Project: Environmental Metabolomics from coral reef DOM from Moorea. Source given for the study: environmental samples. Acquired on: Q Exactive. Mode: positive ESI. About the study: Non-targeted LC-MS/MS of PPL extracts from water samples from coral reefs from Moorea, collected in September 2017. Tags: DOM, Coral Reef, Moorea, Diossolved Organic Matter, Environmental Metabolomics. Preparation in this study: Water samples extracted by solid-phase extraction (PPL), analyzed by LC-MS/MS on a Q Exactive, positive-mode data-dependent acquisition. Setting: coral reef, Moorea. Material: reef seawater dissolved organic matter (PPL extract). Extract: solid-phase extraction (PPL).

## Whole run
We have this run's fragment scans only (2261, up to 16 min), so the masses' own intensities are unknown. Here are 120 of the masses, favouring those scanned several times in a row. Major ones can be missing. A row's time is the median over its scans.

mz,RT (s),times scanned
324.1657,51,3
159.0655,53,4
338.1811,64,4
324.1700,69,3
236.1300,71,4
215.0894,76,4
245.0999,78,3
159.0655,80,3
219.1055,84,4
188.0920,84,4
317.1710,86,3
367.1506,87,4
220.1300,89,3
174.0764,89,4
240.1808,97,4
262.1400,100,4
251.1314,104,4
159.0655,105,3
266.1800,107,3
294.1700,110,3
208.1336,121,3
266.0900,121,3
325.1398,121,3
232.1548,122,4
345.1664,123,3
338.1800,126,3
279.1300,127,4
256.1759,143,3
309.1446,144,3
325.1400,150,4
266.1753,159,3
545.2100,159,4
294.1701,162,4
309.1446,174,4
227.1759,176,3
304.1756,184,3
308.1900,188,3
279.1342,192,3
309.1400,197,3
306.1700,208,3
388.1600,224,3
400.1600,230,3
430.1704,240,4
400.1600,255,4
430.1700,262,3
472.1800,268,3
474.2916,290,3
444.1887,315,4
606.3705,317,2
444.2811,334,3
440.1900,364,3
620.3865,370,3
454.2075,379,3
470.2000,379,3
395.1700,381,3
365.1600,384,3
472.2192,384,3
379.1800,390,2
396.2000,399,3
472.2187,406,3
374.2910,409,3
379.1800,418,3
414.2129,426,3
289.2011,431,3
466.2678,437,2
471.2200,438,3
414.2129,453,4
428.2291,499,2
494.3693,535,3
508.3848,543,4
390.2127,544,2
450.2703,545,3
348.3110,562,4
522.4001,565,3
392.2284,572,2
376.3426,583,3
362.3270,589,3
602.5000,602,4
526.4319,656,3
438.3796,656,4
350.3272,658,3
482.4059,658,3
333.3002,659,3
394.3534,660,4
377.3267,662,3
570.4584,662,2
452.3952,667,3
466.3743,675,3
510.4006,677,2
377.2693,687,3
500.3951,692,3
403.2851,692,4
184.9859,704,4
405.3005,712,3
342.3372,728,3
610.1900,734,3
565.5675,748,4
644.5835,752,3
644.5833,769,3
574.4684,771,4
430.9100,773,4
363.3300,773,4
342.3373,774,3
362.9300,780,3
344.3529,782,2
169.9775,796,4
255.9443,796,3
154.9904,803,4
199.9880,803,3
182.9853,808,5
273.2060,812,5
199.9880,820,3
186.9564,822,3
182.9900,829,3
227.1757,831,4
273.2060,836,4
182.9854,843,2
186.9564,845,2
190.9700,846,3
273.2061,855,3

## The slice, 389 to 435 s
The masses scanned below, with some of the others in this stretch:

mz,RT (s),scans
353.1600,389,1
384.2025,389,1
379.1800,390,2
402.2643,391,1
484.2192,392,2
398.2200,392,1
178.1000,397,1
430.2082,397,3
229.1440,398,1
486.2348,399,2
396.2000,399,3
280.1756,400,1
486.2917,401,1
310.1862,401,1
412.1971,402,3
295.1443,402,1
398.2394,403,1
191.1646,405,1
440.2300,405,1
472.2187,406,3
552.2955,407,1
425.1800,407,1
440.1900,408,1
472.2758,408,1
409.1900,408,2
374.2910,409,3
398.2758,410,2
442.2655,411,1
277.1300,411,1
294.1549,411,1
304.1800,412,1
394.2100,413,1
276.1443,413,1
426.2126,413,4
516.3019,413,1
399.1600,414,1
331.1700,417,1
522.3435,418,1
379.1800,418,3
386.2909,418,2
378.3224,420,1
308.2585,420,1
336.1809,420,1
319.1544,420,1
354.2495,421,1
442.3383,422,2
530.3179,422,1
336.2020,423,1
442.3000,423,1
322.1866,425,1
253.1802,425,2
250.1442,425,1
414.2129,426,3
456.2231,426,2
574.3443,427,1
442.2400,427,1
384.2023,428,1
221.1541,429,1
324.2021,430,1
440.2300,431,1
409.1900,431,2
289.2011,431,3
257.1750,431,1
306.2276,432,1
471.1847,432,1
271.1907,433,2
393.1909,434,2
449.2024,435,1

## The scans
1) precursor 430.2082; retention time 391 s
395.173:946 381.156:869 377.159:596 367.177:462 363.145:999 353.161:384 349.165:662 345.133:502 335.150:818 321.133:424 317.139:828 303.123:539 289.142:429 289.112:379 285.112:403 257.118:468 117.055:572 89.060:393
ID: Ion C20H32NO9+, likely [M+NH4]+ of C20H28O9; structure open. Confidence 0.97.
Peak formulas, by exact mass:
89.060: C4H9O2+
117.055: C5H9O3+
285.112: C17H17O4+
303.123: C17H19O5+
317.139: C18H21O5+
321.133: C17H21O6+
335.150: C18H23O6+
345.133: C19H21O6+
349.165: C19H25O6+
353.161: C18H25O7+
363.145: C19H23O7+
367.177: C19H27O7+
377.159: C20H25O7+
381.156: C19H25O8+

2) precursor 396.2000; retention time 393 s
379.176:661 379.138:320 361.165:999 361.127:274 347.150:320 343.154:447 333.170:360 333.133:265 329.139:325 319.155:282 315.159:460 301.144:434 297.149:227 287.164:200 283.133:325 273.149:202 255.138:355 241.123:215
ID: Ion C20H30NO7+, likely [M+NH4]+ of C20H26O7; structure open. Confidence 0.96.
Peak formulas, by exact mass:
255.138: C17H19O2+
273.149: C17H21O3+
283.133: C18H19O3+
287.164: C18H23O3+
297.149: C19H21O3+
301.144: C18H21O4+
315.159: C19H23O4+
319.155: C18H23O5+
329.139: C19H21O5+
333.133: C18H21O6+
333.170: C19H25O5+
343.154: C20H23O5+
347.150: C19H23O6+
361.165: C20H25O6+
379.176: C20H27O7+

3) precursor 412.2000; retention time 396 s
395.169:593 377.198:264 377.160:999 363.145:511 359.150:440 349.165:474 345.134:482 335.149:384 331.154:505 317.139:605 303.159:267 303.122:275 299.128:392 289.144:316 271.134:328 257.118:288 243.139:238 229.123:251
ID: Ion C20H30NO8+, likely [M+NH4]+ of C20H26O8; structure open. Confidence 0.97.
Peak formulas, by exact mass:
229.123: C15H17O2+
243.139: C16H19O2+
271.134: C17H19O3+
289.144: C17H21O4+
299.128: C18H19O4+
303.122: C17H19O5+
303.159: C18H23O4+
317.139: C18H21O5+
331.154: C19H23O5+
335.149: C18H23O6+
345.134: C19H21O6+
349.165: C19H25O6+
359.150: C20H23O6+
363.145: C19H23O7+
377.160: C20H25O7+
395.169: C20H27O8+

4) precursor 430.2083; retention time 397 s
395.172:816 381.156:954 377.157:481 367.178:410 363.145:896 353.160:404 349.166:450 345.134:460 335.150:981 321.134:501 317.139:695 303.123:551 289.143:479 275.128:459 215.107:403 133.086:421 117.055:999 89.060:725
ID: Ion C20H32NO9+, likely [M+NH4]+ of C20H28O9; structure open. Confidence 0.96.
Peak formulas, by exact mass:
89.060: C4H9O2+
117.055: C5H9O3+
133.086: C6H13O3+
215.107: C14H15O2+
289.143: C17H21O4+
303.123: C17H19O5+
317.139: C18H21O5+
321.134: C17H21O6+
335.150: C18H23O6+
345.134: C19H21O6+
349.166: C19H25O6+
353.160: C18H25O7+
363.145: C19H23O7+
381.156: C19H25O8+
395.172: C20H27O8+

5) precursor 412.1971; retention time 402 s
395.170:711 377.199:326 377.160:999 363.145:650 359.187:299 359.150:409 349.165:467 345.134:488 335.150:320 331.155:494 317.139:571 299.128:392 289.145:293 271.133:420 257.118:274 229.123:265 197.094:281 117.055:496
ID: Ion C20H30NO8+, likely [M+NH4]+ of C20H26O8; structure open. Confidence 0.97.
Peak formulas, by exact mass:
117.055: C5H9O3+
229.123: C15H17O2+
271.133: C17H19O3+
289.145: C17H21O4+
299.128: C18H19O4+
317.139: C18H21O5+
331.155: C19H23O5+
335.150: C18H23O6+
345.134: C19H21O6+
349.165: C19H25O6+
359.150: C20H23O6+
363.145: C19H23O7+
377.160: C20H25O7+
395.170: C20H27O8+

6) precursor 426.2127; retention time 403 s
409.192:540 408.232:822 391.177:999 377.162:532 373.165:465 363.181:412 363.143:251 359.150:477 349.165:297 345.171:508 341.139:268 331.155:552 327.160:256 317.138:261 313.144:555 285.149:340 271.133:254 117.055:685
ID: Ion C21H32NO8+, likely [M+NH4]+ of C21H28O8; structure open. Confidence 0.94.
Peak formulas, by exact mass:
117.055: C5H9O3+
285.149: C18H21O3+
313.144: C19H21O4+
317.138: C18H21O5+
327.160: C20H23O4+
331.155: C19H23O5+
341.139: C20H21O5+
345.171: C20H25O5+
349.165: C19H25O6+
359.150: C20H23O6+
363.143: C19H23O7+
363.181: C20H27O6+
373.165: C21H25O6+
377.162: C20H25O7+
391.177: C21H27O7+

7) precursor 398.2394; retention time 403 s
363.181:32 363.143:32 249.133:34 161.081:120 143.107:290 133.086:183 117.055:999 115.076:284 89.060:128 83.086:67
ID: Ion C17H36NO9+, likely [M+NH4]+ of C17H32O9; structure open. Confidence 0.93. Likely class: Carboxylic acids and derivatives.
Peak formulas, by exact mass:
83.086: C6H11+
89.060: C4H9O2+
115.076: C6H11O2+
117.055: C5H9O3+
133.086: C6H13O3+
143.107: C8H15O2+
161.081: C7H13O4+
Ranked candidates for C17H32O9 [M+NH4]+:
C=COCCOCCOCCOCCOCCOCCOCC(=O)OC (0.44)
C=COCCOCCOCCOCCOCCOCCOCCC(=O)O (0.05)
CCCC(=O)OCCOCCOCCOCCOCCOCC(=O)OC (0.03)
something else (0.48)

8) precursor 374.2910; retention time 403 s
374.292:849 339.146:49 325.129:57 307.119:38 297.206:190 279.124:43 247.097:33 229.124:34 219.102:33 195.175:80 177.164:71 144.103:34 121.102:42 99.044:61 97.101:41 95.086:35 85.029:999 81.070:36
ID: Fragments are those of a acylcarnitine. Mass fits CAR 13:0;O, C20H39NO5, as [M+H]+. The places of the oxygens and of any double bond are not determined.
Peak formulas, by exact mass:
85.029: C4H5O2+
97.101: C7H13+
99.044: C5H7O2+
121.102: C9H13+
177.164: C13H21+
195.175: C13H23O+
297.206: C17H29O4+
374.292: precursor

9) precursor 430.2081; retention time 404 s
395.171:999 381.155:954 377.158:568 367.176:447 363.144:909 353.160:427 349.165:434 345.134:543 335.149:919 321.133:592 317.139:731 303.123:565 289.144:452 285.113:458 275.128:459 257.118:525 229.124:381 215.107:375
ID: Ion C20H32NO9+, likely [M+NH4]+ of C20H28O9; structure open. Confidence 0.97.
Peak formulas, by exact mass:
215.107: C14H15O2+
229.124: C15H17O2+
285.113: C17H17O4+
289.144: C17H21O4+
303.123: C17H19O5+
317.139: C18H21O5+
321.133: C17H21O6+
335.149: C18H23O6+
345.134: C19H21O6+
349.165: C19H25O6+
353.160: C18H25O7+
363.144: C19H23O7+
367.176: C19H27O7+
381.155: C19H25O8+
395.171: C20H27O8+

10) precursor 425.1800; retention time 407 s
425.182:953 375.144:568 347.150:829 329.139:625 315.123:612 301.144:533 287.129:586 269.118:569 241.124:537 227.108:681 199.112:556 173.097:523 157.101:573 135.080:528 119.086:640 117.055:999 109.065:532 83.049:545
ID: Ion C21H29O9+, likely [M+H]+ of C21H28O9; structure open. A better scan would help confirm this. Confidence 0.80.
Peak formulas, by exact mass:
83.049: C5H7O+
109.065: C7H9O+
117.055: C5H9O3+
119.086: C9H11+
135.080: C9H11O+
157.101: C12H13+
173.097: C12H13O+
199.112: C14H15O+
227.108: C15H15O2+
241.124: C16H17O2+
287.129: C17H19O4+
301.144: C18H21O4+
315.123: C18H19O5+
329.139: C19H21O5+
347.150: C19H23O6+
375.144: C20H23O7+
425.182: precursor

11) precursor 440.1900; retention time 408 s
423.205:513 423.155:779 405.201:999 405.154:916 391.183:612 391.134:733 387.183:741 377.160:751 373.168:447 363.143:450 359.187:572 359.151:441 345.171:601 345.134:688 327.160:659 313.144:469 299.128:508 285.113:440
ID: Composition C21H30NO9+; not identified further. Confidence 0.99.
Peak formulas, by exact mass:
299.128: C18H19O4+
313.144: C19H21O4+
327.160: C20H23O4+
345.134: C19H21O6+
345.171: C20H25O5+
359.151: C20H23O6+
363.143: C19H23O7+
377.160: C20H25O7+
405.154: C21H25O8+

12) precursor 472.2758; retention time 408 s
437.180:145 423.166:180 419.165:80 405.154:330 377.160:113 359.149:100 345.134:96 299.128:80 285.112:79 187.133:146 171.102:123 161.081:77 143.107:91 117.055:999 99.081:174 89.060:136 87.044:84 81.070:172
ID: Tentative composition C20H42NO11+. Confidence 0.54.
Peak formulas, by exact mass:
81.070: C6H9+
87.044: C4H7O2+
89.060: C4H9O2+
99.081: C6H11O+
117.055: C5H9O3+
143.107: C8H15O2+
161.081: C7H13O4+
171.102: C9H15O3+
187.133: C10H19O3+
Ranked candidates for C20H38O11 [M+NH4]+:
Methyl cellulose, COCC1OC(OC2C(COC)OC(OC)C(OC)C2OC)C(OC)C(OC)C1OC (0.13)
COCC1OC(OC2(COC)OC(COC)C(OC)C2OC)C(OC)C(OC)C1OC (0.06)
CCOC1OC(OC)C(OC)C(OC)C1OC1OC(COC)C(OC)C(OC)C1OC (0.05)
COCC(OC)C(OC1OC(COC)C(OC)C(OC)C1OC)C(OC)C(C=O)OC (0.03)
something else (0.73)

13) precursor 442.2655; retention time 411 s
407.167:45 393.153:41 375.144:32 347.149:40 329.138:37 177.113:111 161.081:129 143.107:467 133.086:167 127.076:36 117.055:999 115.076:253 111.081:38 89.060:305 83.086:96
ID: Ion C19H40NO10+, likely [M+NH4]+ of C19H36O10; structure open. Confidence 0.99.
Peak formulas, by exact mass:
83.086: C6H11+
89.060: C4H9O2+
115.076: C6H11O2+
117.055: C5H9O3+
133.086: C6H13O3+
143.107: C8H15O2+
161.081: C7H13O4+
177.113: C8H17O4+

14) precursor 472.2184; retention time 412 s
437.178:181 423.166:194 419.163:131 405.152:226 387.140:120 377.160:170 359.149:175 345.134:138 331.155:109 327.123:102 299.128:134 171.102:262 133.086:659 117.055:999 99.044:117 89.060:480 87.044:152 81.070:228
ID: Ion C22H34NO10+, likely [M+NH4]+ of C22H30O10; structure open. Confidence 0.92.
Peak formulas, by exact mass:
81.070: C6H9+
87.044: C4H7O2+
89.060: C4H9O2+
99.044: C5H7O2+
117.055: C5H9O3+
133.086: C6H13O3+
171.102: C9H15O3+
327.123: C19H19O5+
331.155: C19H23O5+
345.134: C19H21O6+
359.149: C20H23O6+
377.160: C20H25O7+
423.166: C21H27O9+

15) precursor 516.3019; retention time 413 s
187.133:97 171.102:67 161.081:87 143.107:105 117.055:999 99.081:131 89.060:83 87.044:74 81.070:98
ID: Ion C22H46NO12+, likely [M+NH4]+ of C22H42O12; structure open. Confidence 0.92.
Peak formulas, by exact mass:
81.070: C6H9+
87.044: C4H7O2+
89.060: C4H9O2+
99.081: C6H11O+
117.055: C5H9O3+
143.107: C8H15O2+
161.081: C7H13O4+
171.102: C9H15O3+
187.133: C10H19O3+

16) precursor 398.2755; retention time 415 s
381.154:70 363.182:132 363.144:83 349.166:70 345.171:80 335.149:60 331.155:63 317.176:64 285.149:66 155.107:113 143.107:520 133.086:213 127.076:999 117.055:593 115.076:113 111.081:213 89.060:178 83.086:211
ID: Ion C18H40NO8+, likely [M+NH4]+ of C18H36O8; structure open. Confidence 0.99.
Peak formulas, by exact mass:
83.086: C6H11+
89.060: C4H9O2+
111.081: C7H11O+
115.076: C6H11O2+
117.055: C5H9O3+
127.076: C7H11O2+
133.086: C6H13O3+
143.107: C8H15O2+
155.107: C9H15O2+

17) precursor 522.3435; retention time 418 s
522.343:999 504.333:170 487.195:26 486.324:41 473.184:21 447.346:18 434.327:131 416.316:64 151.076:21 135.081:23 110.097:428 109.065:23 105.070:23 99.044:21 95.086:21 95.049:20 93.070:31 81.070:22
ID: Composition C29H48NO7+; not identified further. Confidence 0.99.
Peak formulas, by exact mass:
81.070: C6H9+
93.070: C7H9+
95.049: C6H7O+
95.086: C7H11+
99.044: C5H7O2+
105.070: C8H9+
109.065: C7H9O+
110.097: C7H12N+
135.081: C9H11O+
151.076: C9H11O2+
416.316: C26H42NO3+
434.327: C26H44NO4+
447.346: C28H47O4+
486.324: C29H44NO5+
504.333: C29H46NO6+
522.343: precursor

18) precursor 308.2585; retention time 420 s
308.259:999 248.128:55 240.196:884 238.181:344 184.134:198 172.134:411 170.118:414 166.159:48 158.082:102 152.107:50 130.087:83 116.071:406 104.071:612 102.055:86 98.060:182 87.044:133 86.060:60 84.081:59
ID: Composition C19H34NO2+; not identified further. Confidence 1.00.
Peak formulas, by exact mass:
84.081: C5H10N+
86.060: C4H8NO+
87.044: C4H7O2+
98.060: C5H8NO+
102.055: C4H8NO2+
104.071: C4H10NO2+
116.071: C5H10NO2+
130.087: C6H12NO2+
152.107: C9H14NO+
166.159: C11H20N+
170.118: C9H16NO2+
172.134: C9H18NO2+
184.134: C10H18NO2+
238.181: C14H24NO2+
240.196: C14H26NO2+
308.259: precursor

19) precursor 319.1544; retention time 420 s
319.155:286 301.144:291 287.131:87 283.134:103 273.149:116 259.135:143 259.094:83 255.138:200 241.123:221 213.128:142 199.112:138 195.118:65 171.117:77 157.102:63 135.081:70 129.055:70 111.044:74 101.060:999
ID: Composition C18H23O5+; not identified further. Confidence 0.99.
Peak formulas, by exact mass:
101.060: C5H9O2+
111.044: C6H7O2+
129.055: C6H9O3+
135.081: C9H11O+
157.102: C12H13+
171.117: C13H15+
195.118: C15H15+
199.112: C14H15O+
213.128: C15H17O+
241.123: C16H17O2+
255.138: C17H19O2+
273.149: C17H21O3+
283.134: C18H19O3+
301.144: C18H21O4+
319.155: precursor

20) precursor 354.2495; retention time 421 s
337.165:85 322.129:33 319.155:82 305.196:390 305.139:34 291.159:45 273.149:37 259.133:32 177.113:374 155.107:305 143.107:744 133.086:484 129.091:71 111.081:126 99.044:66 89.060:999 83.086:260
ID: Ion C16H36NO7+, likely [M+NH4]+ of C16H32O7; structure open. Confidence 1.00.
Peak formulas, by exact mass:
83.086: C6H11+
89.060: C4H9O2+
99.044: C5H7O2+
111.081: C7H11O+
129.091: C7H13O2+
133.086: C6H13O3+
143.107: C8H15O2+
155.107: C9H15O2+
177.113: C8H17O4+
305.196: C15H29O6+

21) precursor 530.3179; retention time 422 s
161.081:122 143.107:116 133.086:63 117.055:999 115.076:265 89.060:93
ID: Ion C23H48NO12+, likely [M+NH4]+ of C23H44O12; structure open. Confidence 0.94. Likely class: Carboxylic acids and derivatives.
Peak formulas, by exact mass:
89.060: C4H9O2+
115.076: C6H11O2+
117.055: C5H9O3+
133.086: C6H13O3+
143.107: C8H15O2+
161.081: C7H13O4+
Ranked candidates:
C=COCCOCCOCCOCCOCCOCCOCCOCCOCCOCC(=O)OC as [M+NH4]+ (0.39)
COC(=O)COCCOCCOCCOCCOCCOCCOCCOCCOCCOCCN as [M+H]+ (0.03)
COC(=O)COCCOCCOCCOCCOCCOCCOCCOCC(=O)OC(C)(C)C as [M+NH4]+ (0.03)
something else (0.55)

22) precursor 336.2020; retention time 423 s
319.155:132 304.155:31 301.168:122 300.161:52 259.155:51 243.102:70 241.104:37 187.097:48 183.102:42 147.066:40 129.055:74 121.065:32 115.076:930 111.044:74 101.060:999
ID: Ion C15H30NO7+, likely [M+NH4]+ of C15H26O7; structure open. Confidence 0.97.
Peak formulas, by exact mass:
101.060: C5H9O2+
111.044: C6H7O2+
115.076: C6H11O2+
129.055: C6H9O3+
147.066: C6H11O4+
183.102: C10H15O3+
187.097: C9H15O4+
259.155: C13H23O5+

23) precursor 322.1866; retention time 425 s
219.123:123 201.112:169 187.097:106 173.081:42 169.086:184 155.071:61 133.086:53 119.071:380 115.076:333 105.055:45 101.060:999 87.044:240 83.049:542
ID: Ion C14H28NO7+, likely [M+NH4]+ of C14H24O7; structure open. Confidence 0.97. Likely class: Carboxylic acids and derivatives.
Peak formulas, by exact mass:
83.049: C5H7O+
87.044: C4H7O2+
101.060: C5H9O2+
105.055: C4H9O3+
115.076: C6H11O2+
119.071: C5H11O3+
133.086: C6H13O3+
155.071: C8H11O3+
169.086: C9H13O3+
173.081: C8H13O4+
187.097: C9H15O4+
201.112: C10H17O4+
219.123: C10H19O5+
Ranked candidates for C14H24O7 [M+NH4]+:
COC(=O)CC(C)OC(=O)CC(C)OC(=O)CC(C)OC (0.14)
CCC(CC(=O)OC(C)CC(=O)OC)OC(=O)CC(C)O (in silico) (0.03)
something else (0.83)

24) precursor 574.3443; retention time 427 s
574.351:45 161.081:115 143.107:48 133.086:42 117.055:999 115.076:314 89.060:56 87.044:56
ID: Ion C25H52NO13+, likely [M+NH4]+ of C25H48O13; structure open. Confidence 0.97. Likely class: Carboxylic acids and derivatives.
Peak formulas, by exact mass:
87.044: C4H7O2+
89.060: C4H9O2+
115.076: C6H11O2+
117.055: C5H9O3+
133.086: C6H13O3+
143.107: C8H15O2+
161.081: C7H13O4+
Ranked candidates:
C=COCCOCCOCCOCCOCCOCCOCCOCCOCCOCCOCC(=O)OC as [M+NH4]+ (0.42)
CCCC(=O)OCCOCCOCCOCCOCCOCCOCCOCCOCCOCC(=O)OC as [M+NH4]+ (0.08)
C=COCCOCCOCCOCCOCCOCCOCCOCCOCCOCCOCCC(=O)O as [M+NH4]+ (0.08)
COC(=O)COCCOCCOCCOCCOCCOCCOCCOCCOCC(=O)OC(C)(C)C as [M+NH4]+ (0.04)
COC(=O)COCCOCCOCCOCCOCCOCCOCCOCCOCCOCCOCCN as [M+H]+ (0.04)
something else (0.34)

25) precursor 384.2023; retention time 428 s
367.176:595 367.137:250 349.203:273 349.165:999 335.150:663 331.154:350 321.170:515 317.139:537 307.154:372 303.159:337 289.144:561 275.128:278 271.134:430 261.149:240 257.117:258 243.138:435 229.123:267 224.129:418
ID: Composition C19H30NO7+; not identified further. Confidence 1.00.
Peak formulas, by exact mass:
224.129: C12H18NO3+
243.138: C16H19O2+
257.117: C16H17O3+
261.149: C16H21O3+
271.134: C17H19O3+
275.128: C16H19O4+
289.144: C17H21O4+
303.159: C18H23O4+
307.154: C17H23O5+
317.139: C18H21O5+
321.170: C18H25O5+
331.154: C19H23O5+
335.150: C18H23O6+
349.165: C19H25O6+
367.176: C19H27O7+

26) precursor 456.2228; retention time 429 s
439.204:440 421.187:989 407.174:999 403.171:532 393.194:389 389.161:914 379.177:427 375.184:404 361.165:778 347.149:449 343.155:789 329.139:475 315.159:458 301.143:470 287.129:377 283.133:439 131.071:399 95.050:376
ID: Ion C22H34NO9+, likely [M+NH4]+ of C22H30O9; structure open. Confidence 0.96.
Peak formulas, by exact mass:
95.050: C6H7O+
131.071: C6H11O3+
315.159: C19H23O4+
329.139: C19H21O5+
343.155: C20H23O5+
347.149: C19H23O6+
361.165: C20H25O6+
379.177: C20H27O7+
389.161: C21H25O7+
421.187: C22H29O8+

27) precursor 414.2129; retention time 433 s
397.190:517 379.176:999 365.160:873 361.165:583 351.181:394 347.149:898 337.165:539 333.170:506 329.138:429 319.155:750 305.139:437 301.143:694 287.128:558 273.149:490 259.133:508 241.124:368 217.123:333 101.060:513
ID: Ion C20H32NO8+, likely [M+NH4]+ of C20H28O8; structure open. Confidence 0.97.
Peak formulas, by exact mass:
101.060: C5H9O2+
217.123: C14H17O2+
273.149: C17H21O3+
287.128: C17H19O4+
301.143: C18H21O4+
305.139: C17H21O5+
319.155: C18H23O5+
329.138: C19H21O5+
333.170: C19H25O5+
337.165: C18H25O6+
347.149: C19H23O6+
351.181: C19H27O6+
361.165: C20H25O6+
365.160: C19H25O7+
379.176: C20H27O7+

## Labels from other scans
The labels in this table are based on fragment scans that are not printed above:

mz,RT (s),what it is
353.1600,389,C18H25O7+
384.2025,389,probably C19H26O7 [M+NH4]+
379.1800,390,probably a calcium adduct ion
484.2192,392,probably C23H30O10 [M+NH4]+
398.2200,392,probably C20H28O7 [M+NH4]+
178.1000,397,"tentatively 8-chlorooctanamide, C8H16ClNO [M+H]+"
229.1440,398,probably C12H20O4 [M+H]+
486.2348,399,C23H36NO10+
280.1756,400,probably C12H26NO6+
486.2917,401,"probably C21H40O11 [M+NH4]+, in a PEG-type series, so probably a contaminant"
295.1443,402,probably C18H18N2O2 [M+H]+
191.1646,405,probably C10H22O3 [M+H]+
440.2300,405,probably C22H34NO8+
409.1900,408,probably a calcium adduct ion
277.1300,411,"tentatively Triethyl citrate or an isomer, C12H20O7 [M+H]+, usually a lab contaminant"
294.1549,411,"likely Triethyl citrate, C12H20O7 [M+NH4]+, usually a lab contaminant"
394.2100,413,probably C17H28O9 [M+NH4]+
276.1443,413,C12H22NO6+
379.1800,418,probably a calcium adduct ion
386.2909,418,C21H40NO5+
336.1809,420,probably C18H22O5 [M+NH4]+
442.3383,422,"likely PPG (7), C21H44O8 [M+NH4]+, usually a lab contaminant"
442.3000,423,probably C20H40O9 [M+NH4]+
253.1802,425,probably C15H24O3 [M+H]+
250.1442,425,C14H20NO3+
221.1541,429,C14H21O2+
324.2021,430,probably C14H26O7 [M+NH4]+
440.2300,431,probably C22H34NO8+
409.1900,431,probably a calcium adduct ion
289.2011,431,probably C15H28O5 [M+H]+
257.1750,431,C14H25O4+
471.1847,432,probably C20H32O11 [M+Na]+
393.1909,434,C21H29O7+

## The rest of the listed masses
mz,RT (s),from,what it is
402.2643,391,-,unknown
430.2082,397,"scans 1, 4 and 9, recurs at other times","probably C20H28O9 [M+NH4]+ (perhaps background, or a peak's tail)"
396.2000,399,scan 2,probably C20H26O7 [M+NH4]+
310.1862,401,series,"probably an ethoxylated polymer, in a series 44.026 Da apart in neutral mass"
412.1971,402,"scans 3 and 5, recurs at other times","probably C20H26O8 [M+NH4]+ (perhaps background, or a peak's tail)"
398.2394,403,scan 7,"probably C17H32O9 [M+NH4]+, in a PEG-type series, so probably a contaminant"
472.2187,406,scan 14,probably C22H30O10 [M+NH4]+
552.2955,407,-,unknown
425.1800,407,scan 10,probably C21H28O9 [M+H]+
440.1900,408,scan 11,C21H30NO9+
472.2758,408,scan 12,tentatively C20H42NO11+
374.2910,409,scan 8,"CAR 13:0;O, C20H39NO5 [M+H]+"
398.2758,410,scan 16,probably C18H36O8 [M+NH4]+
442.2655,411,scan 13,"probably C19H36O10 [M+NH4]+, in a PEG-type series, so probably a contaminant"
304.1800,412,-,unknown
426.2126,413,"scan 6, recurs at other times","probably C21H28O8 [M+NH4]+ (perhaps background, or a peak's tail)"
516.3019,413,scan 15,probably C22H42O12 [M+NH4]+
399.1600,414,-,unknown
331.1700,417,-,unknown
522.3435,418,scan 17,C29H48NO7+
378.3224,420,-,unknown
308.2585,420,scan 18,C19H34NO2+
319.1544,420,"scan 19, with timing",probably [M+H]+ of the molecule that gives 336.1809 (C18H22O5)
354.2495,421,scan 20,probably C16H32O7 [M+NH4]+
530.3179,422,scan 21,"probably C23H44O12 [M+NH4]+, in a PEG-type series, so probably a contaminant"
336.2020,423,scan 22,probably C15H26O7 [M+NH4]+
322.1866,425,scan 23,probably C14H24O7 [M+NH4]+
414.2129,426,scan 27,probably C20H28O8 [M+NH4]+
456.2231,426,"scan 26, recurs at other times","probably C22H30O9 [M+NH4]+ (perhaps background, or a peak's tail)"
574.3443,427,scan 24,"probably C25H48O13 [M+NH4]+, in a PEG-type series, so probably a contaminant"
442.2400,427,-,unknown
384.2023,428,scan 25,C19H30NO7+
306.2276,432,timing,probably [M+NH4]+ of the molecule that gives 289.2011 (C15H28O5)
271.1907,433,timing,probably [M+H-H2O]+ of the molecule that gives 289.2011 (C15H28O5)
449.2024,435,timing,probably [M+H]+ of the molecule that gives 471.1847 (C20H32O11)

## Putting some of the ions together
- At 420 s, 2 masses probably come from one molecule, C18H22O5: 336.1809 [M+NH4]+ and 319.1544 [M+H]+.
- At 431 s, 3 masses probably come from one molecule, C15H28O5: 289.2011 [M+H]+, 306.2276 [M+NH4]+ and 271.1907 [M+H-H2O]+.
- At 432 s, 2 masses probably come from one molecule, C20H32O11: 471.1847 [M+Na]+ and 449.2024 [M+H]+.